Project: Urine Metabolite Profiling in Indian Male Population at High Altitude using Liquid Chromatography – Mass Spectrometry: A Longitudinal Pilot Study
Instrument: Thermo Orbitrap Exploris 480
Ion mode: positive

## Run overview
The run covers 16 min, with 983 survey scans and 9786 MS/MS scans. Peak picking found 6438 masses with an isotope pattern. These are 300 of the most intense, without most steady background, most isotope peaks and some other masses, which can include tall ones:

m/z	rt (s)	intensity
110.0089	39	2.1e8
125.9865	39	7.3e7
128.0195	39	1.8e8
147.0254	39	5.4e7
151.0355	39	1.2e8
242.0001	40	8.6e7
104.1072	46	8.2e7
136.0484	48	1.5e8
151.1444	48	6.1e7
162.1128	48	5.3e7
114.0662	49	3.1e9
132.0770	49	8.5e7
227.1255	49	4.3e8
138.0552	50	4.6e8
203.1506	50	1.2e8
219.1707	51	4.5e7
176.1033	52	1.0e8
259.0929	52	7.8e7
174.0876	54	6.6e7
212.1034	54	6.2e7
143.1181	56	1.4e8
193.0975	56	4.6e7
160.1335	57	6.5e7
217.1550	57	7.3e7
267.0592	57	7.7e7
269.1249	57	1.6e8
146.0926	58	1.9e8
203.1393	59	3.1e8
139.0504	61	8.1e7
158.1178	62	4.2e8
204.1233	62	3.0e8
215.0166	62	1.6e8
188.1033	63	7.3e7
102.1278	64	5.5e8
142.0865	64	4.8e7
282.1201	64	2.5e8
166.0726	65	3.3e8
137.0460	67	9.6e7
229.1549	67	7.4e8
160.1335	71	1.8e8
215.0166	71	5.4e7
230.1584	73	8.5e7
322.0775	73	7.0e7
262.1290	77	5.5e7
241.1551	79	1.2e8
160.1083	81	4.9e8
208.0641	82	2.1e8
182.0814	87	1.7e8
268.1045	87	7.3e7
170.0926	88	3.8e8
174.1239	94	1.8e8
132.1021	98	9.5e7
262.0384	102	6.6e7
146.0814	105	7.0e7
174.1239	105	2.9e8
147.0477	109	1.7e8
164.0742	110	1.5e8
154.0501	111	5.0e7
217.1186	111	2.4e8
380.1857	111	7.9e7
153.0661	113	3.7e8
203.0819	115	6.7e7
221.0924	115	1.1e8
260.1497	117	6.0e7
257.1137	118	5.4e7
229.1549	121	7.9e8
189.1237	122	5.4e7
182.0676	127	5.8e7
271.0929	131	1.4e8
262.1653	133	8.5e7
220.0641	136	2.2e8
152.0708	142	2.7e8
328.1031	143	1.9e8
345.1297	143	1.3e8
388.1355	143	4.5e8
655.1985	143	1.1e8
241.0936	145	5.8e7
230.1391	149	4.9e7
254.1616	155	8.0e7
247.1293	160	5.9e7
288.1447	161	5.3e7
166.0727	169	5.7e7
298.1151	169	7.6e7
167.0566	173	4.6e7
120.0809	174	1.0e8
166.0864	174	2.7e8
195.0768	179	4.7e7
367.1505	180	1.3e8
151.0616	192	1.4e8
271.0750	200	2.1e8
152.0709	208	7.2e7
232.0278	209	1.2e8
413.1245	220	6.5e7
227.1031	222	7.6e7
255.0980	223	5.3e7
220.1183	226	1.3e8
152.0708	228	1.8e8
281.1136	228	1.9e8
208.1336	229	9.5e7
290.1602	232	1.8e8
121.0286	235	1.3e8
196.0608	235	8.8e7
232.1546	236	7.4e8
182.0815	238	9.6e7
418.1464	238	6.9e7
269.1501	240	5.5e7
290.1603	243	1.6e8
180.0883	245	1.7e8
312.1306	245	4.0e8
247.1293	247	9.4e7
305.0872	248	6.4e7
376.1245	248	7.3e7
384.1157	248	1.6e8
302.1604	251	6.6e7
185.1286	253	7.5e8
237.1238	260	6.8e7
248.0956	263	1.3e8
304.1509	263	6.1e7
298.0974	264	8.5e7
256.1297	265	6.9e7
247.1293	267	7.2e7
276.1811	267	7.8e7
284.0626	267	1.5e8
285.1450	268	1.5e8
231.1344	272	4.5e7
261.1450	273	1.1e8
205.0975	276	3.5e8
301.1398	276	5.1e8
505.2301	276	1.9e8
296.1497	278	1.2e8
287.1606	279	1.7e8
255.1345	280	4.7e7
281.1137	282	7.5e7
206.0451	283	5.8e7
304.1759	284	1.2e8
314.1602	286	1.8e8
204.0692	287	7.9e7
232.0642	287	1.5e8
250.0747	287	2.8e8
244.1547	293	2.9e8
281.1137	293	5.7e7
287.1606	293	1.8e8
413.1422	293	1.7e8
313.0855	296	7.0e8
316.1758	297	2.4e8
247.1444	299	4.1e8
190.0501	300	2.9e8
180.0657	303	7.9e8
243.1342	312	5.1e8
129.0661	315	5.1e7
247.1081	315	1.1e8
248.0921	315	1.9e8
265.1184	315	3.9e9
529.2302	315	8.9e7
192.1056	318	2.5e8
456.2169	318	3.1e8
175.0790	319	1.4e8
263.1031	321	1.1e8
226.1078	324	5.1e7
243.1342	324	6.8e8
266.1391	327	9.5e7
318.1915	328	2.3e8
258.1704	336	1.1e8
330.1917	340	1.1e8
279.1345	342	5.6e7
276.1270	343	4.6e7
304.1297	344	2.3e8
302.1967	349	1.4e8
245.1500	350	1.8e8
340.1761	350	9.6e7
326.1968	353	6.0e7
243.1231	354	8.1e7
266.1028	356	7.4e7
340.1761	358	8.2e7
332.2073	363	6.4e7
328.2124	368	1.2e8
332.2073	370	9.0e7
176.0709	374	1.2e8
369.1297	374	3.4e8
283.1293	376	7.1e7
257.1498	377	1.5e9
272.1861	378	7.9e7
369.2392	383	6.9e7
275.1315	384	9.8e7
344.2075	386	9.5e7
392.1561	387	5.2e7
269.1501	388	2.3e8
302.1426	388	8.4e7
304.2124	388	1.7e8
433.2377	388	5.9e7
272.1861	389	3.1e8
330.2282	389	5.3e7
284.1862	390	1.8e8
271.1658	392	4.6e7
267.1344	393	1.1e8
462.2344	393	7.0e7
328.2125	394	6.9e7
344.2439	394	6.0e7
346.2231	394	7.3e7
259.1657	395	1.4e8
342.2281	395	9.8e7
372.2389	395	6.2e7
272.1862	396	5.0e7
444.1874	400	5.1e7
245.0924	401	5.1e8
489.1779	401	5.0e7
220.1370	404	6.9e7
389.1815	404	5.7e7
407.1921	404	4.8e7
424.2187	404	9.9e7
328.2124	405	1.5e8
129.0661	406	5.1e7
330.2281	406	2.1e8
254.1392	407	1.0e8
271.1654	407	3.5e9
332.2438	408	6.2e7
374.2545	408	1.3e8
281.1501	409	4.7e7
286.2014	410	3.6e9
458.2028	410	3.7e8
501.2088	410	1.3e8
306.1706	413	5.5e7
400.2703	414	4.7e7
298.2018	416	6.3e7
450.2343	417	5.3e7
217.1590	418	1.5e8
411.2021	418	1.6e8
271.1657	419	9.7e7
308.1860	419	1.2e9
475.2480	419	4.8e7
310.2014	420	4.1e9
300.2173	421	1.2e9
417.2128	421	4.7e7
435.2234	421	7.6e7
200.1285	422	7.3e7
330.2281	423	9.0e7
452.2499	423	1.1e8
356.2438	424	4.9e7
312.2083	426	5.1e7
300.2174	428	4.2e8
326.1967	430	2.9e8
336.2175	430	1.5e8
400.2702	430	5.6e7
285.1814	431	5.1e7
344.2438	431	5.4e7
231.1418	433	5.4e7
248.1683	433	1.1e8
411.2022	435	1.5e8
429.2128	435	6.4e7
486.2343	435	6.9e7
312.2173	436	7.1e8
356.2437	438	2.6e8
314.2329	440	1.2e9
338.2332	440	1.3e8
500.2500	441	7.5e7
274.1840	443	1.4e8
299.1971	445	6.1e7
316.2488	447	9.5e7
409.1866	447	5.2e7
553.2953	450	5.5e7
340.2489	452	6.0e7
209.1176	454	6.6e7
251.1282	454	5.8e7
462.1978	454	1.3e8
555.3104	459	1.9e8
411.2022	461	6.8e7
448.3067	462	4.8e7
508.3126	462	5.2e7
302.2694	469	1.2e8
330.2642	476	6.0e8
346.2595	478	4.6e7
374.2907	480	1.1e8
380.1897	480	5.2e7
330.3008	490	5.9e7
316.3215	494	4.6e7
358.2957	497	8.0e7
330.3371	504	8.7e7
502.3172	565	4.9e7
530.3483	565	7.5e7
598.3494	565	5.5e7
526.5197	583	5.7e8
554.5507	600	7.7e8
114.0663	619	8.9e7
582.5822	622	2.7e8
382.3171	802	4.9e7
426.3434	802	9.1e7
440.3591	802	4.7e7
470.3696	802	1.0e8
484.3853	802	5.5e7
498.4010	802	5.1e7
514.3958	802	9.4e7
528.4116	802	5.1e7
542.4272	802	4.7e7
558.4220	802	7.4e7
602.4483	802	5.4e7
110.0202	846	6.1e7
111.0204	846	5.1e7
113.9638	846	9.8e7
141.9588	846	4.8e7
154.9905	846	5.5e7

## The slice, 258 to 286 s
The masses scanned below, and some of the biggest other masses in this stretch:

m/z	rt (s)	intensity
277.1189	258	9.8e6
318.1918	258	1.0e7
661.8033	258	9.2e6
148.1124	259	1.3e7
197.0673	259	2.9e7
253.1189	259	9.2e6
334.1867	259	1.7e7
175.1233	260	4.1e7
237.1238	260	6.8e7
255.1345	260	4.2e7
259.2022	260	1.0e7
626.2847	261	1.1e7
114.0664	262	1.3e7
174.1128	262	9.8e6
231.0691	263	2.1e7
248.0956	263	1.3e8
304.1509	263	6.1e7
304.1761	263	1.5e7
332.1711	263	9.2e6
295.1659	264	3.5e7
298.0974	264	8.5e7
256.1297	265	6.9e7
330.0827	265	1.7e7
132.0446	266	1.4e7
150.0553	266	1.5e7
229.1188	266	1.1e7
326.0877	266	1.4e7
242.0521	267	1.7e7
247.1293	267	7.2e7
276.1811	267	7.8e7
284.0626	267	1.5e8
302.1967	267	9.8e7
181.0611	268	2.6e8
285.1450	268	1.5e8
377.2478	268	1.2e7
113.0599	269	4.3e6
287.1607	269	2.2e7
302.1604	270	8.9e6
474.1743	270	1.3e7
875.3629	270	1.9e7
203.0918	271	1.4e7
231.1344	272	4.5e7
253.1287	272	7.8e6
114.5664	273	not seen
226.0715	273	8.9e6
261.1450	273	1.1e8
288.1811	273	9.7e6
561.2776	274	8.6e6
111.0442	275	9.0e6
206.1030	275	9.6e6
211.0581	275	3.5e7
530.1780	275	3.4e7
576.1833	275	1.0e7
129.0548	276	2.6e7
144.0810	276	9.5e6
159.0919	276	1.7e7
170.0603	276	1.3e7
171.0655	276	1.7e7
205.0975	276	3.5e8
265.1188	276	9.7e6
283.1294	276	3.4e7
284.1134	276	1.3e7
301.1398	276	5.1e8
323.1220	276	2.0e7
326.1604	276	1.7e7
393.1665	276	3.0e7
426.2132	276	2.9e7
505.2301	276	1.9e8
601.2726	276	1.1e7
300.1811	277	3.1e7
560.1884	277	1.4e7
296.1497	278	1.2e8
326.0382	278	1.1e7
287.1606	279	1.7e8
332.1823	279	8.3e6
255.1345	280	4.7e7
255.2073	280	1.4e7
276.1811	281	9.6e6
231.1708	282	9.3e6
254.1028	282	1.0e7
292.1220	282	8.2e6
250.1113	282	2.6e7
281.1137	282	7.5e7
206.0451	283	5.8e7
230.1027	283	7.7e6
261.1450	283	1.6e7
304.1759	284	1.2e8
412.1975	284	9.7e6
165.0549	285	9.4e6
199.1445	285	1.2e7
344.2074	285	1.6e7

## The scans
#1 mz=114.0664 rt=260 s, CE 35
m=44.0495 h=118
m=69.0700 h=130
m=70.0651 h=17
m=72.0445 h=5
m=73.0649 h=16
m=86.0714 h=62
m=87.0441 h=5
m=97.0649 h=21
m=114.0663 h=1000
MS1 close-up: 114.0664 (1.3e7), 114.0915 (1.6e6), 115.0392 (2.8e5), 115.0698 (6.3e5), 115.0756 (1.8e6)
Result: [M+H]+ of C4H7N3O, probably Creatinine, CN1CC(=O)NC1=N.

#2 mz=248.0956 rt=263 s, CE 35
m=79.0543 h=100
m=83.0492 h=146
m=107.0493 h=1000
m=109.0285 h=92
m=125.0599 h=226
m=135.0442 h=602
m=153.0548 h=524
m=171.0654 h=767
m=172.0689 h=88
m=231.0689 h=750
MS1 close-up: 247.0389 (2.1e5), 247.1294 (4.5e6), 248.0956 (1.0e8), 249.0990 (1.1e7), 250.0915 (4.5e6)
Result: The ion is C10H18NO4S+.
Peak formulas, by exact mass:
  79.0543: C6H7+ loss of C4H11NO4S
  83.0492: C5H7O+ loss of C5H11NO3S
  107.0493: C7H7O+
  109.0285: C6H5O2+
  125.0599: C7H9O2+ loss of C3H9NO2S
  135.0442: C8H7O2+
  153.0548: C8H9O3+
  171.0654: C8H11O4+ loss of C2H7NS
  231.0689: C10H15O4S+ loss of NH3

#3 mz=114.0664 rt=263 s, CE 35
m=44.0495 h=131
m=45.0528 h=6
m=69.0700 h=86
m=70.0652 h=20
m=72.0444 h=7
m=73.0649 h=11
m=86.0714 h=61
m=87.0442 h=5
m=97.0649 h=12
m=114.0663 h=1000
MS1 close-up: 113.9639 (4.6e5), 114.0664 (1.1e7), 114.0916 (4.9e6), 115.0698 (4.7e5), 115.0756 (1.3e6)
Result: [M+H]+ of C4H7N3O, probably Creatinine, CN1CC(=O)NC1=N.
Chance of each structure for C4H7N3O [M+H]+:
  Creatinine, CN1CC(=O)NC1=N: 79%
  none of these: 21%
Peak formulas, by exact mass:
  44.0495: C2H6N+ loss of C2H2N2O
  72.0444: C3H6NO+ loss of CH2N2
  86.0714: C3H8N3+ loss of CO
  114.0663: C4H8N3O+ precursor

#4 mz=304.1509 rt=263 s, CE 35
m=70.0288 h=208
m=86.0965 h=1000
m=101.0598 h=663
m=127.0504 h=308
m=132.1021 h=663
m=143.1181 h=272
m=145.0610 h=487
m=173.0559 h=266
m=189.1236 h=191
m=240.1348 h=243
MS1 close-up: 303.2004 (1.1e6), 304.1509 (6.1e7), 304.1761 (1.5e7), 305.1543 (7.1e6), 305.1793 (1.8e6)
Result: Ion C12H22N3O6+, likely [M+H]+ of C12H21N3O6; structure open. Class: Polypeptides.
Chance of each structure for C12H21N3O6 [M+H]+:
  Asp-Gly-Leu, CC(C)CC(NC(=O)CNC(=O)C(N)CC(=O)O)C(=O)O: 16%
  Asp-Gly-Ile, CCC(C)C(NC(=O)CNC(=O)C(N)CC(=O)O)C(=O)O: 9%
  none of these: 75%
Peak formulas, by exact mass:
  70.0288: C3H4NO+
  86.0965: C5H12N+
  101.0598: C5H9O2+
  127.0504: C5H7N2O2+ loss of C7H15NO4
  132.1021: C6H14NO2+ loss of C6H8N2O4
  143.1181: C7H15N2O+ loss of C5H7NO5
  145.0610: C5H9N2O3+ loss of C7H13NO3
  173.0559: C6H9N2O4+ loss of C6H13NO2
  189.1236: C8H17N2O3+ loss of C4H5NO3
  240.1348: C11H18N3O3+ loss of CH2O2 + H2O

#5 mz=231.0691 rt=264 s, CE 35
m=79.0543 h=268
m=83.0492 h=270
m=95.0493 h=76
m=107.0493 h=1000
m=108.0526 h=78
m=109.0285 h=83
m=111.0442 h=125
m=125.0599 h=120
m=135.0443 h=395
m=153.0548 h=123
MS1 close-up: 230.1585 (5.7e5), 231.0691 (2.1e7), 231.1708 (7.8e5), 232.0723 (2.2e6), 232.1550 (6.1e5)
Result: Elutes with scan 2, whose fragments include this mass, so it may be a piece formed before the scan. From this scan alone: Tentative composition C10H15O4S+.
Peak formulas, by exact mass:
  79.0543: C6H7+ loss of C4H8O4S
  83.0492: C5H7O+ loss of C5H8O3S
  95.0493: C6H7O+ loss of C4H8O3S
  107.0493: C7H7O+ loss of C3H8O3S
  109.0285: C6H5O2+ loss of C4H10O2S
  111.0442: C6H7O2+ loss of C4H8O2S
  125.0599: C7H9O2+ loss of C3H6O2S
  135.0443: C8H7O2+
  153.0548: C8H9O3+ loss of C2H6OS

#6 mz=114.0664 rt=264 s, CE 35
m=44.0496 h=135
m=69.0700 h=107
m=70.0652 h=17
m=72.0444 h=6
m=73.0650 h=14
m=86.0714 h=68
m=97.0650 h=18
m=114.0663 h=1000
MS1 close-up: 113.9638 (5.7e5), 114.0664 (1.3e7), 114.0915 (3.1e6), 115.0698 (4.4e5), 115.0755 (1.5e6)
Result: [M+H]+ of C4H7N3O, probably Creatinine, CN1CC(=O)NC1=N.
Chance of each structure for C4H7N3O [M+H]+:
  Creatinine, CN1CC(=O)NC1=N: 79%
  none of these: 21%
Peak formulas, by exact mass:
  44.0496: C2H6N+ loss of C2H2N2O
  72.0444: C3H6NO+ loss of CH2N2
  86.0714: C3H8N3+ loss of CO
  114.0663: C4H8N3O+ precursor

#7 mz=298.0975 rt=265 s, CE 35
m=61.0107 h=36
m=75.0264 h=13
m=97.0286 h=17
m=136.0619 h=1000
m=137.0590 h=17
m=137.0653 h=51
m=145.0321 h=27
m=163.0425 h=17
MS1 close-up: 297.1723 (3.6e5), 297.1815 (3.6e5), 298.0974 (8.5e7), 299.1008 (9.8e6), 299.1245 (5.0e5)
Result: [M+H]+ of 5'-methylthioadenosine (C11H15N5O3S); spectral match. c1(N)ncnc2c1ncn2C1OC(CSC)C(O)C1O. (5-deoxyribonucleosides).
Peak formulas, by exact mass:
  61.0107: C2H5S+
  75.0264: C3H7S+
  97.0286: C5H5O2+
  136.0619: C5H6N5+ protonated adenine
  145.0321: C6H9O2S+ loss of C5H7N5O
  163.0425: C6H11O3S+ from *C1OC(CSC)C(O)C1O

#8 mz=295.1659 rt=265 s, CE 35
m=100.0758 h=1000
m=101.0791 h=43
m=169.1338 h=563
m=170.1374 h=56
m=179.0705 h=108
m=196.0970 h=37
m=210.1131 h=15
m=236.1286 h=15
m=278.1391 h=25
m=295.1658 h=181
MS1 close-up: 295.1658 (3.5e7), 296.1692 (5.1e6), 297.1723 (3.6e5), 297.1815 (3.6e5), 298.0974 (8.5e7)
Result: Ion C15H23N2O4+, likely [M+H]+ of C15H22N2O4; structure open.
Peak formulas, by exact mass:
  100.0758: C5H10NO+ loss of C10H13NO3
  169.1338: C9H17N2O+ loss of C6H6O3
  179.0705: C10H11O3+ loss of C5H12N2O
  295.1658: C15H23N2O4+ precursor

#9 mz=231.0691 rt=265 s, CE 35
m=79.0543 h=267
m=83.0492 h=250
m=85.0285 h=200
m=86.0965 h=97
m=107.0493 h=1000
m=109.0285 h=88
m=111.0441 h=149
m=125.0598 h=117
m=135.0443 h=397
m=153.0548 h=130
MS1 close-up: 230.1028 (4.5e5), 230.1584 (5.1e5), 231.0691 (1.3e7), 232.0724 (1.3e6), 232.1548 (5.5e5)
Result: Comes out with scan 2, whose fragments include this mass, so it may be a piece broken off in the ion source. Going by this scan only: Tentative composition C10H15O4S+.
Peak formulas, by exact mass:
  79.0543: C6H7+ loss of C4H8O4S
  83.0492: C5H7O+ loss of C5H8O3S
  85.0285: C4H5O2+ loss of C6H10O2S
  107.0493: C7H7O+ loss of C3H8O3S
  109.0285: C6H5O2+ loss of C4H10O2S
  111.0441: C6H7O2+ loss of C4H8O2S
  125.0598: C7H9O2+ loss of C3H6O2S
  135.0443: C8H7O2+
  153.0548: C8H9O3+ loss of C2H6OS

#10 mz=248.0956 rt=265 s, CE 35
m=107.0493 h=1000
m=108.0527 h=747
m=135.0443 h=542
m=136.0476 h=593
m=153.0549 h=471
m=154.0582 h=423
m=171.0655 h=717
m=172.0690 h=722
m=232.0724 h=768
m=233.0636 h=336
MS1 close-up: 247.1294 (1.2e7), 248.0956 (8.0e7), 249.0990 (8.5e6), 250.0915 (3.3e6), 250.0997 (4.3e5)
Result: Tentative composition C10H18NO4S+. This ion alone may not settle the call. Much of the strong signal is not assigned to this ion.

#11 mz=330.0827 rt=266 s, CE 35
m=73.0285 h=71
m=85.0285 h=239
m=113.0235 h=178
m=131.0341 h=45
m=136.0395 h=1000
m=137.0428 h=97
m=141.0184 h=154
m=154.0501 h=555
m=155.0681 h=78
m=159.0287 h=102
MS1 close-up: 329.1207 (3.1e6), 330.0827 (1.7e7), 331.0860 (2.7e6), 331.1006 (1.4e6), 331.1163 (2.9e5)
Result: Ion C13H16NO9+, likely [M+H]+ of C13H15NO9; structure open. Class: Organooxygen compounds.
Peak formulas, by exact mass:
  73.0285: C3H5O2+
  85.0285: C4H5O2+
  113.0235: C5H5O3+
  131.0341: C5H7O4+ loss of C8H9NO5
  136.0395: C7H6NO2+ loss of C6H10O7
  141.0184: C6H5O4+ loss of C7H11NO5
  154.0501: C7H8NO3+ loss of C6H8O6
  159.0287: C6H7O5+ loss of C7H9NO4

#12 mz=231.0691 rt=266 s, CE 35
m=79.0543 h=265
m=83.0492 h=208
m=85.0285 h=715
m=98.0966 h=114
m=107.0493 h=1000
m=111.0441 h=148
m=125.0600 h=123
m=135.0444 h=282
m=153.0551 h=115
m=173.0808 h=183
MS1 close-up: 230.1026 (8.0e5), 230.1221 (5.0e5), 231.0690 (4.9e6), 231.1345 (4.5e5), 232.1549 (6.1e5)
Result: Elutes with scan 2, which has this ion among its fragments, so it may be a piece formed before the scan. Going by this scan only: Tentative composition C10H15O4S+.
Peak formulas, by exact mass:
  79.0543: C6H7+ loss of C4H8O4S
  83.0492: C5H7O+ loss of C5H8O3S
  85.0285: C4H5O2+ loss of C6H10O2S
  107.0493: C7H7O+ loss of C3H8O3S
  111.0441: C6H7O2+ loss of C4H8O2S
  125.0600: C7H9O2+ loss of C3H6O2S
  135.0444: C8H7O2+
  153.0551: C8H9O3+ loss of C2H6OS
  173.0808: C8H13O4+ loss of C2H2S

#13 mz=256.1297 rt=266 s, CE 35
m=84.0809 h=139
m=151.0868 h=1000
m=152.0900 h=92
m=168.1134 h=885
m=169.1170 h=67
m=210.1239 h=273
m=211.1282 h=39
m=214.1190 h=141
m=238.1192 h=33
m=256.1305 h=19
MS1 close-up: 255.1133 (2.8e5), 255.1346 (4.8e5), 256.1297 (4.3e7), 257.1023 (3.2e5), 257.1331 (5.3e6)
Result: Ion C11H18N3O4+, likely [M+H]+ of C11H17N3O4; structure open. Class: Carboxylic acids and derivatives.
Chance of each structure for C11H17N3O4 [M+H]+:
  CC(=O)NC(CCCCNC(=O)CC#N)C(=O)O (in silico): 20%
  [C-]#[N+]CC(=O)NCCCCC(NC(C)=O)C(=O)O (in silico): 3%
  none of these: 77%
Peak formulas, by exact mass:
  84.0809: C5H10N+ loss of C6H8N2O4
  151.0868: C8H11N2O+ loss of C3H7NO3
  168.1134: C8H14N3O+ loss of C3H4O3
  210.1239: C10H16N3O2+ loss of CH2O2
  214.1190: C9H16N3O3+ loss of C2H2O
  256.1305: C11H18N3O4+ precursor

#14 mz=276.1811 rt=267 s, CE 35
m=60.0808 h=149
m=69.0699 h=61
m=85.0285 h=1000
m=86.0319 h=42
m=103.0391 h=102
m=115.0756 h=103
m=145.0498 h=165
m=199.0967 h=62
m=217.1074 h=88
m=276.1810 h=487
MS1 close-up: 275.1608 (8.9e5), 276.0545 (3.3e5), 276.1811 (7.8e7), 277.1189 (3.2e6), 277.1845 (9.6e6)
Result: Lipid: CAR 6:0;O (C13H25NO5, [M+H]+).
Peak formulas, by exact mass:
  60.0808: C3H10N+
  69.0699: C5H9+
  85.0285: C4H5O2+ loss of C9H21NO3
  103.0391: C4H7O3+ loss of C9H19NO2
  115.0756: C6H11O2+ loss of C7H15NO3
  145.0498: C6H9O4+ loss of C7H17NO
  199.0967: C10H15O4+
  217.1074: C10H17O5+ loss of C3H9N
  276.1810: C13H26NO5+ precursor

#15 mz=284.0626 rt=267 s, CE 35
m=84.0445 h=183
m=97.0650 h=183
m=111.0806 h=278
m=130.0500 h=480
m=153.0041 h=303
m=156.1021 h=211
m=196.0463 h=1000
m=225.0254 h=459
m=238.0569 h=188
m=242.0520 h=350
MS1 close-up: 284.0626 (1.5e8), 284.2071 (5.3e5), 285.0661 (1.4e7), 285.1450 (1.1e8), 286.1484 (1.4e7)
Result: Ion C9H18NO5S2+, likely [M+H]+ of C9H17NO5S2; structure open. Class: Carboxylic acids and derivatives.
Chance of each structure for C9H17NO5S2 [M+H]+:
  CC(=O)NC(CSCCCS(C)(=O)=O)C(=O)O (in silico): 13%
  2-acetamido-3-(2-ethylsulfonylethylsulfanyl)propanoic acid, CCS(=O)(=O)CCSCC(NC(C)=O)C(=O)O: 6%
  none of these: 81%
Peak formulas, by exact mass:
  84.0445: C4H6NO+
  97.0650: C6H9O+ loss of C3H9NO4S2
  111.0806: C7H11O+ loss of C2H7NO4S2
  130.0500: C5H8NO3+ loss of C4H10O2S2
  153.0041: C4H9O2S2+ loss of C5H9NO3
  156.1021: C8H14NO2+ loss of CH4O3S2
  196.0463: C6H14NO2S2+ loss of C3H4O3
  225.0254: C7H13O4S2+ loss of C2H5NO
  238.0569: C8H16NO3S2+ loss of CH2O2
  242.0520: C7H16NO4S2+ loss of C2H2O

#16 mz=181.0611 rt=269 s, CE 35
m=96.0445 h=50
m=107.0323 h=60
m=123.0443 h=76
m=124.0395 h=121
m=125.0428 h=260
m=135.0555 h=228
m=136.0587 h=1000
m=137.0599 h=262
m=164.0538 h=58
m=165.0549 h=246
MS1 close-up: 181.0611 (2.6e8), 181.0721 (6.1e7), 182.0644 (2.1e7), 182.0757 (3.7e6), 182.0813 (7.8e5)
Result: Ion C8H9N2O3+, likely [M+H]+ of C8H8N2O3; structure open. Much of the strong signal is not assigned to this ion.

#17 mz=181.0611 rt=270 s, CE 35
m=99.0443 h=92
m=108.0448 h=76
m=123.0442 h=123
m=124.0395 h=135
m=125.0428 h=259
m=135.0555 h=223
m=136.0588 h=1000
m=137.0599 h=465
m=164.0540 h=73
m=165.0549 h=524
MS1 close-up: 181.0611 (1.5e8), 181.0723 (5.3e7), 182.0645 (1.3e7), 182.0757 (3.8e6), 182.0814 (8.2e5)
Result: Ion C8H9N2O3+, likely [M+H]+ of C8H8N2O3; structure open. Much of the strong signal is not assigned to this ion.

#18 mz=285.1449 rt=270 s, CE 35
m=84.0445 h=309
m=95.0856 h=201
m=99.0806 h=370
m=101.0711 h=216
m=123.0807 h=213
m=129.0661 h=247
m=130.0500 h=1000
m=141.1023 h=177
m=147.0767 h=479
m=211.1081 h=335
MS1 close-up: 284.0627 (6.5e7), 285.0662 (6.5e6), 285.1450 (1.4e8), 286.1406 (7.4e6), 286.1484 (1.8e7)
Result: Tentative composition C13H21N2O5+.
Peak formulas, by exact mass:
  84.0445: C4H6NO+
  95.0856: C7H11+ loss of C6H10N2O5
  99.0806: C6H11O+ loss of C7H10N2O4
  101.0711: C4H9N2O+ loss of C9H12O4
  123.0807: C8H11O+ loss of C5H10N2O4
  129.0661: C5H9N2O2+ loss of C8H12O3
  130.0500: C5H8NO3+ loss of C8H13NO2
  141.1023: C7H13N2O+ loss of C6H8O4
  147.0767: C5H11N2O3+ loss of C8H10O2
  211.1081: C10H15N2O3+ loss of C3H6O2

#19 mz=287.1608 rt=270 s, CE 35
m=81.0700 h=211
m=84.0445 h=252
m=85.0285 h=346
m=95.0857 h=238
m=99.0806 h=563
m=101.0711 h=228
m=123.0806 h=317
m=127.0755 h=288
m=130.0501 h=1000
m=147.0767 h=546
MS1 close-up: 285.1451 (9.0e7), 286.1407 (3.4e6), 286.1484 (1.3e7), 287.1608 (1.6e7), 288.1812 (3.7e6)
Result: Ion C13H23N2O5+, likely [M+H]+ of C13H22N2O5; structure open. Class: Carboxylic acids and derivatives.
Peak formulas, by exact mass:
  81.0700: C6H9+
  84.0445: C4H6NO+
  85.0285: C4H5O2+
  95.0857: C7H11+ loss of C6H12N2O5
  99.0806: C6H11O+ loss of C7H12N2O4
  101.0711: C4H9N2O+ loss of C9H14O4
  123.0806: C8H11O+ loss of C5H12N2O4
  127.0755: C7H11O2+ loss of C6H12N2O3
  130.0501: C5H8NO3+ loss of C8H15NO2
  147.0767: C5H11N2O3+ loss of C8H12O2

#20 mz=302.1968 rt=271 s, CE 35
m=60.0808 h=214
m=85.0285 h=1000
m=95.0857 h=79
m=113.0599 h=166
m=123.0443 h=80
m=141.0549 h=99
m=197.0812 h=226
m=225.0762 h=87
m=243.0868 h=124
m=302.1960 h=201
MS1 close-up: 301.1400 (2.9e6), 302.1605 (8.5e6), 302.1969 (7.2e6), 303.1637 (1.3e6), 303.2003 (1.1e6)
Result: Ion C15H28NO5+, likely [M+H]+ of C15H27NO5; structure open. Class: Fatty Acyls. The spectrum may be mixed.
Peak formulas, by exact mass:
  60.0808: C3H10N+
  85.0285: C4H5O2+
  95.0857: C7H11+
  113.0599: C6H9O2+ loss of C9H19NO3
  123.0443: C7H7O2+
  141.0549: C7H9O3+ loss of C8H19NO2
  302.1960: C15H28NO5+ precursor

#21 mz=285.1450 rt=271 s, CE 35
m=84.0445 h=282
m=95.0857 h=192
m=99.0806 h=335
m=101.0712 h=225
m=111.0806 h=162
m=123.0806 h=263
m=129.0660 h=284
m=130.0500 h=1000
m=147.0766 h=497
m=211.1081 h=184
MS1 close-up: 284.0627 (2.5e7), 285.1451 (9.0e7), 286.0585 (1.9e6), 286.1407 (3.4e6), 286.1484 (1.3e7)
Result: Tentative composition C13H21N2O5+.
Peak formulas, by exact mass:
  84.0445: C4H6NO+
  95.0857: C7H11+ loss of C6H10N2O5
  99.0806: C6H11O+ loss of C7H10N2O4
  101.0712: C4H9N2O+ loss of C9H12O4
  111.0806: C7H11O+ loss of C6H10N2O4
  123.0806: C8H11O+ loss of C5H10N2O4
  129.0660: C5H9N2O2+ loss of C8H12O3
  130.0500: C5H8NO3+ loss of C8H13NO2
  147.0766: C5H11N2O3+ loss of C8H10O2
  211.1081: C10H15N2O3+ loss of C3H6O2

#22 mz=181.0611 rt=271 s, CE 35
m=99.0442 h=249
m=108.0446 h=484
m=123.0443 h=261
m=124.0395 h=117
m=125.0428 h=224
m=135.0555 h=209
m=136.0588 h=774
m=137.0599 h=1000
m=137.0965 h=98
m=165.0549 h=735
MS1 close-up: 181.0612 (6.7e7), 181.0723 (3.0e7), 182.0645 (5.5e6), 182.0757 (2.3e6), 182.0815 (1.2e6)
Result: Ion C8H9N2O3+, likely [M+H]+ of C8H8N2O3; structure open.

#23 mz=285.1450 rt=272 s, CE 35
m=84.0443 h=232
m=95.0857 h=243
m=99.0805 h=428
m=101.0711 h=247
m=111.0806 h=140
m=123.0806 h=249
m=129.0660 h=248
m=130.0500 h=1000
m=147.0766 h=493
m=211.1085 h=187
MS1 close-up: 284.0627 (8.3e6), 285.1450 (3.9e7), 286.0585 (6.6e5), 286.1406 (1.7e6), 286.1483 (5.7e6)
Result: Tentative composition C13H21N2O5+.
Peak formulas, by exact mass:
  84.0443: C4H6NO+
  95.0857: C7H11+ loss of C6H10N2O5
  99.0805: C6H11O+ loss of C7H10N2O4
  101.0711: C4H9N2O+ loss of C9H12O4
  111.0806: C7H11O+ loss of C6H10N2O4
  123.0806: C8H11O+ loss of C5H10N2O4
  129.0660: C5H9N2O2+ loss of C8H12O3
  130.0500: C5H8NO3+ loss of C8H13NO2
  147.0766: C5H11N2O3+ loss of C8H10O2
  211.1085: C10H15N2O3+ loss of C3H6O2

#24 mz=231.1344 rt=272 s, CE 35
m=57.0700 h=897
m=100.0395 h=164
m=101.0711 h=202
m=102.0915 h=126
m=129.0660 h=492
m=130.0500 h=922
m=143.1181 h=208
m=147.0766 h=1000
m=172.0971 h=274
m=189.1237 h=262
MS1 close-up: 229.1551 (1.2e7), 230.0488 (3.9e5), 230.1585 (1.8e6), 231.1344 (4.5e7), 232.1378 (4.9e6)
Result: [M+H]+ of C10H18N2O4; a weak lead is valerylglutamine, CCCCC(=O)NC(CCC(N)=O)C(=O)O or something close to it. Class: Carboxylic acids and derivatives.
Peak formulas, by exact mass:
  57.0700: C4H9+ loss of C6H10N2O4
  100.0395: C4H6NO2+ loss of C6H13NO2
  101.0711: C4H9N2O+ loss of C6H10O3
  102.0915: C5H12NO+ loss of C5H7NO3
  129.0660: C5H9N2O2+ loss of C5H10O2
  130.0500: C5H8NO3+ loss of C5H11NO
  143.1181: C7H15N2O+ loss of C3H4O3
  147.0766: C5H11N2O3+ loss of C5H8O
  172.0971: C8H14NO3+ loss of C2H5NO
  189.1237: C8H17N2O3+ loss of C2H2O

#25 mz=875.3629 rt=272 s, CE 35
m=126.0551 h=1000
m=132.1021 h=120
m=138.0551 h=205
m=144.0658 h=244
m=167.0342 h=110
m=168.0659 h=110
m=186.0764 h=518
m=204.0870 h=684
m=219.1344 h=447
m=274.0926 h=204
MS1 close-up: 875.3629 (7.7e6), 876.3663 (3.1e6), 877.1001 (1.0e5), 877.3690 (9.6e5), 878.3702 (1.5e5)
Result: Tentative composition C34H59N4O22+.
Peak formulas, by exact mass:
  126.0551: C6H8NO2+
  132.1021: C6H14NO2+
  138.0551: C7H8NO2+
  144.0658: C6H10NO3+
  167.0342: C8H7O4+
  168.0659: C8H10NO3+
  186.0764: C8H12NO4+
  204.0870: C8H14NO5+
  219.1344: C9H19N2O4+
  274.0926: C11H16NO7+

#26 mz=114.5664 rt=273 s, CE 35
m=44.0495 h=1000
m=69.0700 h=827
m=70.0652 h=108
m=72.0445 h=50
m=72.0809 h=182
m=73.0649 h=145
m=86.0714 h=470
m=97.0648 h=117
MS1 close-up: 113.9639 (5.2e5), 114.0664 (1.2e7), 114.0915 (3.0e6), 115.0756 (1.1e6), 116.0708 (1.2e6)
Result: No annotation.

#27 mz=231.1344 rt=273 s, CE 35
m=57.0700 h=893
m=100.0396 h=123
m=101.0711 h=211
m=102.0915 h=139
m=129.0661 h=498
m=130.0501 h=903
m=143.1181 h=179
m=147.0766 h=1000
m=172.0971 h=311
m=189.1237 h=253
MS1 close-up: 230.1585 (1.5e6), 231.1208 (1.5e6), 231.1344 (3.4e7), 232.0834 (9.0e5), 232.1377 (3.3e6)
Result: [M+H]+ of C10H18N2O4; a weak lead is valerylglutamine, CCCCC(=O)NC(CCC(N)=O)C(=O)O or something close to it. Class: Carboxylic acids and derivatives.
Peak formulas, by exact mass:
  57.0700: C4H9+ loss of C6H10N2O4
  100.0396: C4H6NO2+ loss of C6H13NO2
  101.0711: C4H9N2O+ loss of C6H10O3
  102.0915: C5H12NO+ loss of C5H7NO3
  129.0661: C5H9N2O2+ loss of C5H10O2
  130.0501: C5H8NO3+ loss of C5H11NO
  143.1181: C7H15N2O+ loss of C3H4O3
  147.0766: C5H11N2O3+ loss of C5H8O
  172.0971: C8H14NO3+ loss of C2H5NO
  189.1237: C8H17N2O3+ loss of C2H2O

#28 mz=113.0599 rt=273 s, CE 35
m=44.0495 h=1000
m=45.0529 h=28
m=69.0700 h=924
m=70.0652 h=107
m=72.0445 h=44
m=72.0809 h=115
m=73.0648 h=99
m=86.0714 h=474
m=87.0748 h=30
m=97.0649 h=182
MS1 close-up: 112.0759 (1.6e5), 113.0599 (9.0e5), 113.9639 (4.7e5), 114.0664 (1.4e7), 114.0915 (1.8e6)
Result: Precursor loses CO2 to 69.0700. Small ions: 97.0649 C6H9O+, 73.0648 C4H9O+, 69.0700 C5H9+, 44.0495 C2H6N+.

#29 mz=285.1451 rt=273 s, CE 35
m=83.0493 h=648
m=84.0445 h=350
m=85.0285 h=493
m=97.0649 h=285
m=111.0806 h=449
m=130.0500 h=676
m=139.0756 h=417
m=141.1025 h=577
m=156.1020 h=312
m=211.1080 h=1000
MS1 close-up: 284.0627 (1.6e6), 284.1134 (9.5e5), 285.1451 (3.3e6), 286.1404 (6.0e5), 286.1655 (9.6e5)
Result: Ion C13H21N2O5+, likely [M+H]+ of C13H20N2O5; structure open. Class: Carboxylic acids and derivatives.
Peak formulas, by exact mass:
  83.0493: C5H7O+
  84.0445: C4H6NO+
  85.0285: C4H5O2+
  97.0649: C6H9O+ loss of C7H12N2O4
  111.0806: C7H11O+ loss of C6H10N2O4
  130.0500: C5H8NO3+ loss of C8H13NO2
  139.0756: C8H11O2+ loss of C5H10N2O3
  141.1025: C7H13N2O+ loss of C6H8O4
  156.1020: C8H14NO2+ loss of C5H7NO3
  211.1080: C10H15N2O3+ loss of C3H6O2

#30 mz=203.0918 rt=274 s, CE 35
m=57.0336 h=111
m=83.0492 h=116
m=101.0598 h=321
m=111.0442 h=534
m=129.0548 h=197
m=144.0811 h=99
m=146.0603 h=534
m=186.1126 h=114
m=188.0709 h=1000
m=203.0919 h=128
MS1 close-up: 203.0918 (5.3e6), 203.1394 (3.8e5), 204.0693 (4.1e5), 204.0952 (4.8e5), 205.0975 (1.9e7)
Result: Tentative composition C9H15O5+. Much of the strong signal is not assigned to this ion.

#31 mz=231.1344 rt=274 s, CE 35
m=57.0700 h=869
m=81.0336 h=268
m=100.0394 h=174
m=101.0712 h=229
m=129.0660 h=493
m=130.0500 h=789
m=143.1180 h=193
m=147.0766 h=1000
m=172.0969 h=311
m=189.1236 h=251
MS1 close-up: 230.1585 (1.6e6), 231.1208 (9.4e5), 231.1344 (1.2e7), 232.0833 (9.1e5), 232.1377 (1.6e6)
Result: [M+H]+ of C10H18N2O4; a weak lead is valerylglutamine, CCCCC(=O)NC(CCC(N)=O)C(=O)O or something close to it. Class: Carboxylic acids and derivatives.
Peak formulas, by exact mass:
  57.0700: C4H9+ loss of C6H10N2O4
  81.0336: C5H5O+ loss of C5H14N2O3
  100.0394: C4H6NO2+ loss of C6H13NO2
  101.0712: C4H9N2O+ loss of C6H10O3
  129.0660: C5H9N2O2+ loss of C5H10O2
  130.0500: C5H8NO3+ loss of C5H11NO
  143.1180: C7H15N2O+ loss of C3H4O3
  147.0766: C5H11N2O3+ loss of C5H8O
  172.0969: C8H14NO3+ loss of C2H5NO
  189.1236: C8H17N2O3+ loss of C2H2O

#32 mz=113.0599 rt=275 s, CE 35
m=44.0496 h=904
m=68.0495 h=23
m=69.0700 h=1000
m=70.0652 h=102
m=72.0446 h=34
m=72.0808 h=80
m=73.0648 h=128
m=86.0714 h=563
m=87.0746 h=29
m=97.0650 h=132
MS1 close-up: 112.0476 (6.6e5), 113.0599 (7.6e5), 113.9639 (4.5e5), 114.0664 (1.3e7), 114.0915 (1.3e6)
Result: Precursor loses CO2 to 69.0700. Small ions: 97.0650 C6H9O+, 73.0648 C4H9O+, 69.0700 C5H9+, 44.0496 C2H6N+.

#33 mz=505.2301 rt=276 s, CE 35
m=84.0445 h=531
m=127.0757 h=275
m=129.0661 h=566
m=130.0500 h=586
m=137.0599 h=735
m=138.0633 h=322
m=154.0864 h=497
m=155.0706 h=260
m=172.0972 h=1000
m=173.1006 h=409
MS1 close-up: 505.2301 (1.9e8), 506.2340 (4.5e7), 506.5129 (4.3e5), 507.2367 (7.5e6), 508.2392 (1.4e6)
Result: Ion C24H33N4O8+, likely [M+H]+ of C24H32N4O8; structure open. Class: Carboxylic acids and derivatives.
Peak formulas, by exact mass:
  84.0445: C4H6NO+
  127.0757: C7H11O2+
  129.0661: C5H9N2O2+
  130.0500: C5H8NO3+
  137.0599: C8H9O2+
  154.0864: C8H12NO2+
  155.0706: C8H11O3+
  172.0972: C8H14NO3+

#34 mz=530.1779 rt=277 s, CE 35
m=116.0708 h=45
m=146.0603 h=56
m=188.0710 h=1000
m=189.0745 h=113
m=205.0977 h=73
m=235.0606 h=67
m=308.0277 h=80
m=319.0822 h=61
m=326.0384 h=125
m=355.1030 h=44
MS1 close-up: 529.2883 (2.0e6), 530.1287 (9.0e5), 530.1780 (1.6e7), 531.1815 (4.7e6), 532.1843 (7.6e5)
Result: Formula candidates: C25H28N3O10+ 0.56. If right, neutral C25H27N3O10, [M+H]+. Under C25H28N3O10+: fragments: 355.1030 C16H19O9+, 319.0822 C16H15O7+, 235.0606 C12H11O5+, 205.0977 C11H13N2O2+, 188.0710 C11H10NO2+, 146.0603 C9H8NO+, 116.0708 C5H10NO2+.

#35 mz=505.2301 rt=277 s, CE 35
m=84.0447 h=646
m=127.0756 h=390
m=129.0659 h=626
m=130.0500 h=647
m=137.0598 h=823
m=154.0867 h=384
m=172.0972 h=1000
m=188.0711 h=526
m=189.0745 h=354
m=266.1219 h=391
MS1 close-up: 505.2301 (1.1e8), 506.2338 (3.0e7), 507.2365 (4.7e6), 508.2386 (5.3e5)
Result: Ion C24H33N4O8+, likely [M+H]+ of C24H32N4O8; structure open. Class: Carboxylic acids and derivatives.
Peak formulas, by exact mass:
  84.0447: C4H6NO+
  127.0756: C7H11O2+
  129.0659: C5H9N2O2+
  130.0500: C5H8NO3+
  137.0598: C8H9O2+
  154.0867: C8H12NO2+
  172.0972: C8H14NO3+
  188.0711: C11H10NO2+

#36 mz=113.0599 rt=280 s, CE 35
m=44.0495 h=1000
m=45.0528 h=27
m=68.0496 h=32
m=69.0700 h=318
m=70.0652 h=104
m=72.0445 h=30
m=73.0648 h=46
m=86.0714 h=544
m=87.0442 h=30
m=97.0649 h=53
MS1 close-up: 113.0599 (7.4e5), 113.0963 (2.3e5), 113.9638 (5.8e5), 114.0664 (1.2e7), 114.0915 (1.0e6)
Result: Precursor loses CO2 to 69.0700. Small ions: 97.0649 C6H9O+, 69.0700 C5H9+, 44.0495 C2H6N+.

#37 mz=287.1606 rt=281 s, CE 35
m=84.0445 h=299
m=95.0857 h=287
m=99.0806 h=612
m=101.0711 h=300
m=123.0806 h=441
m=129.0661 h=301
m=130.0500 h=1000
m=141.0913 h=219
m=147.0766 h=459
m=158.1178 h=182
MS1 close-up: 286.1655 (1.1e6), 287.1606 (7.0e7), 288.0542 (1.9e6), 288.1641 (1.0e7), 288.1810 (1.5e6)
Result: Ion C13H23N2O5+, likely [M+H]+ of C13H22N2O5; structure open. Class: Carboxylic acids and derivatives.
Peak formulas, by exact mass:
  84.0445: C4H6NO+
  95.0857: C7H11+ loss of C6H12N2O5
  99.0806: C6H11O+ loss of C7H12N2O4
  101.0711: C4H9N2O+ loss of C9H14O4
  123.0806: C8H11O+ loss of C5H12N2O4
  129.0661: C5H9N2O2+ loss of C8H14O3
  130.0500: C5H8NO3+ loss of C8H15NO2
  141.0913: C8H13O2+ loss of C5H10N2O3
  147.0766: C5H11N2O3+ loss of C8H12O2
  158.1178: C8H16NO2+ loss of C5H7NO3

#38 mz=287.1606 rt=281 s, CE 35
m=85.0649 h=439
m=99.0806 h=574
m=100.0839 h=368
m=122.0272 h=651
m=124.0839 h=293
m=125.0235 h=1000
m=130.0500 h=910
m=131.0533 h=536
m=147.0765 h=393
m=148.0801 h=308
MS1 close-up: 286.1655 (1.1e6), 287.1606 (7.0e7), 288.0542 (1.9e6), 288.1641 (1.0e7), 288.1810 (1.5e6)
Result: Ion C13H23N2O5+, likely [M+H]+ of C13H22N2O5; structure open. Class: Carboxylic acids and derivatives.
Peak formulas, by exact mass:
  85.0649: C5H9O+
  99.0806: C6H11O+ loss of C7H12N2O4
  125.0235: C6H5O3+ loss of C7H18N2O2
  130.0500: C5H8NO3+ loss of C8H15NO2
  147.0765: C5H11N2O3+ loss of C8H12O2

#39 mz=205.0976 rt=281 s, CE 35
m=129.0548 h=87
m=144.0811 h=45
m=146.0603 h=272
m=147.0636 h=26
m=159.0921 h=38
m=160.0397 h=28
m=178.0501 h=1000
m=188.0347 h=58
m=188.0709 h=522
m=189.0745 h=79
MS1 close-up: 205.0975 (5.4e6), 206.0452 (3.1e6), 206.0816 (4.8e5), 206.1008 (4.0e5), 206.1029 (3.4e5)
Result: [M+H]+ of C11H12N2O2, probably Tryptophan, NC(Cc1c[nH]c2ccccc12)C(=O)O. Much of the strong signal is not assigned to this ion.

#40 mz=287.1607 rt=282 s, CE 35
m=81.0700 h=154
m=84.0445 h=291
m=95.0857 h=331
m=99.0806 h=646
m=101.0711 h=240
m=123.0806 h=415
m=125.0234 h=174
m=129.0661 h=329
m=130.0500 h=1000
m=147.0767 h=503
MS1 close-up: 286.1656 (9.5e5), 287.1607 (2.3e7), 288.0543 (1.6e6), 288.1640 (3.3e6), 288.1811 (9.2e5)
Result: Ion C13H23N2O5+, likely [M+H]+ of C13H22N2O5; structure open. Class: Carboxylic acids and derivatives.
Peak formulas, by exact mass:
  81.0700: C6H9+
  84.0445: C4H6NO+
  95.0857: C7H11+ loss of C6H12N2O5
  99.0806: C6H11O+ loss of C7H12N2O4
  101.0711: C4H9N2O+ loss of C9H14O4
  123.0806: C8H11O+ loss of C5H12N2O4
  125.0234: C6H5O3+ loss of C7H18N2O2
  129.0661: C5H9N2O2+ loss of C8H14O3
  130.0500: C5H8NO3+ loss of C8H15NO2
  147.0767: C5H11N2O3+ loss of C8H12O2

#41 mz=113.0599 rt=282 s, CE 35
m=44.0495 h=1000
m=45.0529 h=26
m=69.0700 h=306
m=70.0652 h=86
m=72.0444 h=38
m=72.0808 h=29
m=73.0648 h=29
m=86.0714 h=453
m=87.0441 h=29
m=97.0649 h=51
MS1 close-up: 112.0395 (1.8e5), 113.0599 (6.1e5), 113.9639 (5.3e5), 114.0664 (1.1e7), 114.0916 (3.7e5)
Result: The ion is C6H9O2+. May be an in-source fragment. Much of the strong signal is not assigned to this ion.

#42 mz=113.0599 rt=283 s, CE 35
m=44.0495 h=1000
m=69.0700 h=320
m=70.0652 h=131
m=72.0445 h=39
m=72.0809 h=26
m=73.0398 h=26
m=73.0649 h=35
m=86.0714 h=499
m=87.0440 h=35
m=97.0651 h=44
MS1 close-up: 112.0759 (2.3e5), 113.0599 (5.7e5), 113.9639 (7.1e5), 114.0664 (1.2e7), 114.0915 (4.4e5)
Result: Precursor loses CO2 to 69.0700. Small ions: 69.0700 C5H9+, 44.0495 C2H6N+.

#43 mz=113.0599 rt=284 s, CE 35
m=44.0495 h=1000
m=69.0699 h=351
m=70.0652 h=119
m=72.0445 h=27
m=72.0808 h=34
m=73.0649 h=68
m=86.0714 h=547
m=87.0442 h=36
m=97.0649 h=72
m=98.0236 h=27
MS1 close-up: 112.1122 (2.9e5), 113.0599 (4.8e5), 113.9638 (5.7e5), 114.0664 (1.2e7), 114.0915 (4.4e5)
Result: Precursor loses CO2 to 69.0699. Small ions: 97.0649 C6H9O+, 73.0649 C4H9O+, 69.0699 C5H9+, 44.0495 C2H6N+.

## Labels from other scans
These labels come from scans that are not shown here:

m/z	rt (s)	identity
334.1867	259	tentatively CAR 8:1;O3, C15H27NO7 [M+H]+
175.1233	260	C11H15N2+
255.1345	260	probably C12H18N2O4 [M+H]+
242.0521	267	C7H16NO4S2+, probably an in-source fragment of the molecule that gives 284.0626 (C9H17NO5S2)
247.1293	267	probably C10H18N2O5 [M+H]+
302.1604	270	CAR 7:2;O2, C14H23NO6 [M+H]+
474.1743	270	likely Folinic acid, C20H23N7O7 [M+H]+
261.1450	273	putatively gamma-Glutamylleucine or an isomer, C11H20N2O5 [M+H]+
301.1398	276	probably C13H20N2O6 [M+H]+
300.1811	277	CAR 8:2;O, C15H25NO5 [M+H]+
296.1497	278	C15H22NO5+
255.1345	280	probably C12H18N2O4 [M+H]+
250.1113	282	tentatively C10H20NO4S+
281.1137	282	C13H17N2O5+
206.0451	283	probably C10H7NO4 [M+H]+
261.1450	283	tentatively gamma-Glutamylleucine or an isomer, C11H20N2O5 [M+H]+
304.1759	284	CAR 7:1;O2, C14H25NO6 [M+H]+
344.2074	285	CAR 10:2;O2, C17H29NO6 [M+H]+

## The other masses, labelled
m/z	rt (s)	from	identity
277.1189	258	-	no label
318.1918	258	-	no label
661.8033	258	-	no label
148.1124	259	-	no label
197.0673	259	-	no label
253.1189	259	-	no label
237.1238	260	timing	probably [M+H-H2O]+ of the molecule that gives 255.1345 (C12H18N2O4)
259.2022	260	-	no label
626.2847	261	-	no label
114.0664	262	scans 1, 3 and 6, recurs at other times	likely Creatinine, C4H7N3O [M+H]+ (perhaps background, or a peak's tail)
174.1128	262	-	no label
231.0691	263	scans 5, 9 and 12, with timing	C10H15O4S+, probably an in-source fragment of the molecule that gives 248.0956 (C10H18NO4S+)
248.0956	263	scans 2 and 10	C10H18NO4S+
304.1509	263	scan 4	probably C12H21N3O6 [M+H]+
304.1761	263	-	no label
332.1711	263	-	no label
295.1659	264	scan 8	probably C15H22N2O4 [M+H]+
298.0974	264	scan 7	putatively 5'-methylthioadenosine, C11H15N5O3S [M+H]+
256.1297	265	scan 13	probably C11H17N3O4 [M+H]+
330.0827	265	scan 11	probably C13H15NO9 [M+H]+
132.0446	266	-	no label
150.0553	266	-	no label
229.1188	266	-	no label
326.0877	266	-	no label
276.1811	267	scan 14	CAR 6:0;O, C13H25NO5 [M+H]+
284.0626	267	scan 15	probably C9H17NO5S2 [M+H]+
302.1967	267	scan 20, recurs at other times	probably C15H27NO5 [M+H]+ (the spectrum may be mixed) (perhaps background, or a peak's tail)
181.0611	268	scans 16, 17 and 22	probably C8H8N2O3 [M+H]+ (the spectrum may be mixed)
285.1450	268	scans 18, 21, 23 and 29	probably C13H20N2O5 [M+H]+
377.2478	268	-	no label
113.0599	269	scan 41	probably C6H9O2+ (the spectrum may be mixed)
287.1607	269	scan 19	probably C13H22N2O5 [M+H]+
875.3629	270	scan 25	tentatively C34H59N4O22+
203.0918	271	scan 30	tentatively C9H15O5+ (the spectrum may be mixed)
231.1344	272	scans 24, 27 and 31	tentatively valerylglutamine or an isomer, C10H18N2O4 [M+H]+
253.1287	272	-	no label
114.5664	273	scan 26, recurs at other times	no label (perhaps background, or a peak's tail)
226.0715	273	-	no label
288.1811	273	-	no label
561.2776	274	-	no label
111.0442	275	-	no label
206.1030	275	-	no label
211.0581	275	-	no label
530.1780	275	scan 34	no label
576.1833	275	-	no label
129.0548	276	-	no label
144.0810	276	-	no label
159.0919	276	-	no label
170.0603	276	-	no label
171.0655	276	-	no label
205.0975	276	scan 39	likely Tryptophan, C11H12N2O2 [M+H]+ (the spectrum may be mixed)
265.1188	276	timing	probably [M+H-2H2O]+ of the molecule that gives 301.1398 (C13H20N2O6)
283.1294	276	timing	probably [M+H-H2O]+ of the molecule that gives 301.1398 (C13H20N2O6)
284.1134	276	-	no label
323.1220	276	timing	probably [M+Na]+ of the molecule that gives 301.1398 (C13H20N2O6)
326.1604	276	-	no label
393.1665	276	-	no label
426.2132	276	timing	probably [2M+NH4]+ of the molecule that gives 205.0975 (likely Tryptophan)
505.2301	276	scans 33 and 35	probably C24H32N4O8 [M+H]+
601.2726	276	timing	probably [2M+H]+ of the molecule that gives 301.1398 (C13H20N2O6)
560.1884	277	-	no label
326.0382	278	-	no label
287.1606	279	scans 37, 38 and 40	probably C13H22N2O5 [M+H]+
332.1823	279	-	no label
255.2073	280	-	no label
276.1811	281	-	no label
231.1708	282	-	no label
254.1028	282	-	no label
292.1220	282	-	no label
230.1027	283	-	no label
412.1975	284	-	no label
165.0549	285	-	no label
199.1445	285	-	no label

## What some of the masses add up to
- At 260 s, 2 masses probably come from one molecule, C12H18N2O4: 255.1345 [M+H]+ and 237.1238 [M+H-H2O]+.
- At 267 s, 2 masses probably come from one molecule, C9H17NO5S2: 284.0626 [M+H]+ and 242.0521 fragment.
- At 276 s, 2 masses probably come from one molecule, likely Tryptophan (C11H12N2O2): 205.0975 [M+H]+ and 426.2132 [2M+NH4]+.
- At 276 s, 5 masses probably come from one molecule, C13H20N2O6: 301.1398 [M+H]+, 323.1220 [M+Na]+, 283.1294 [M+H-H2O]+, 265.1188 [M+H-2H2O]+ and 601.2726 [2M+H]+.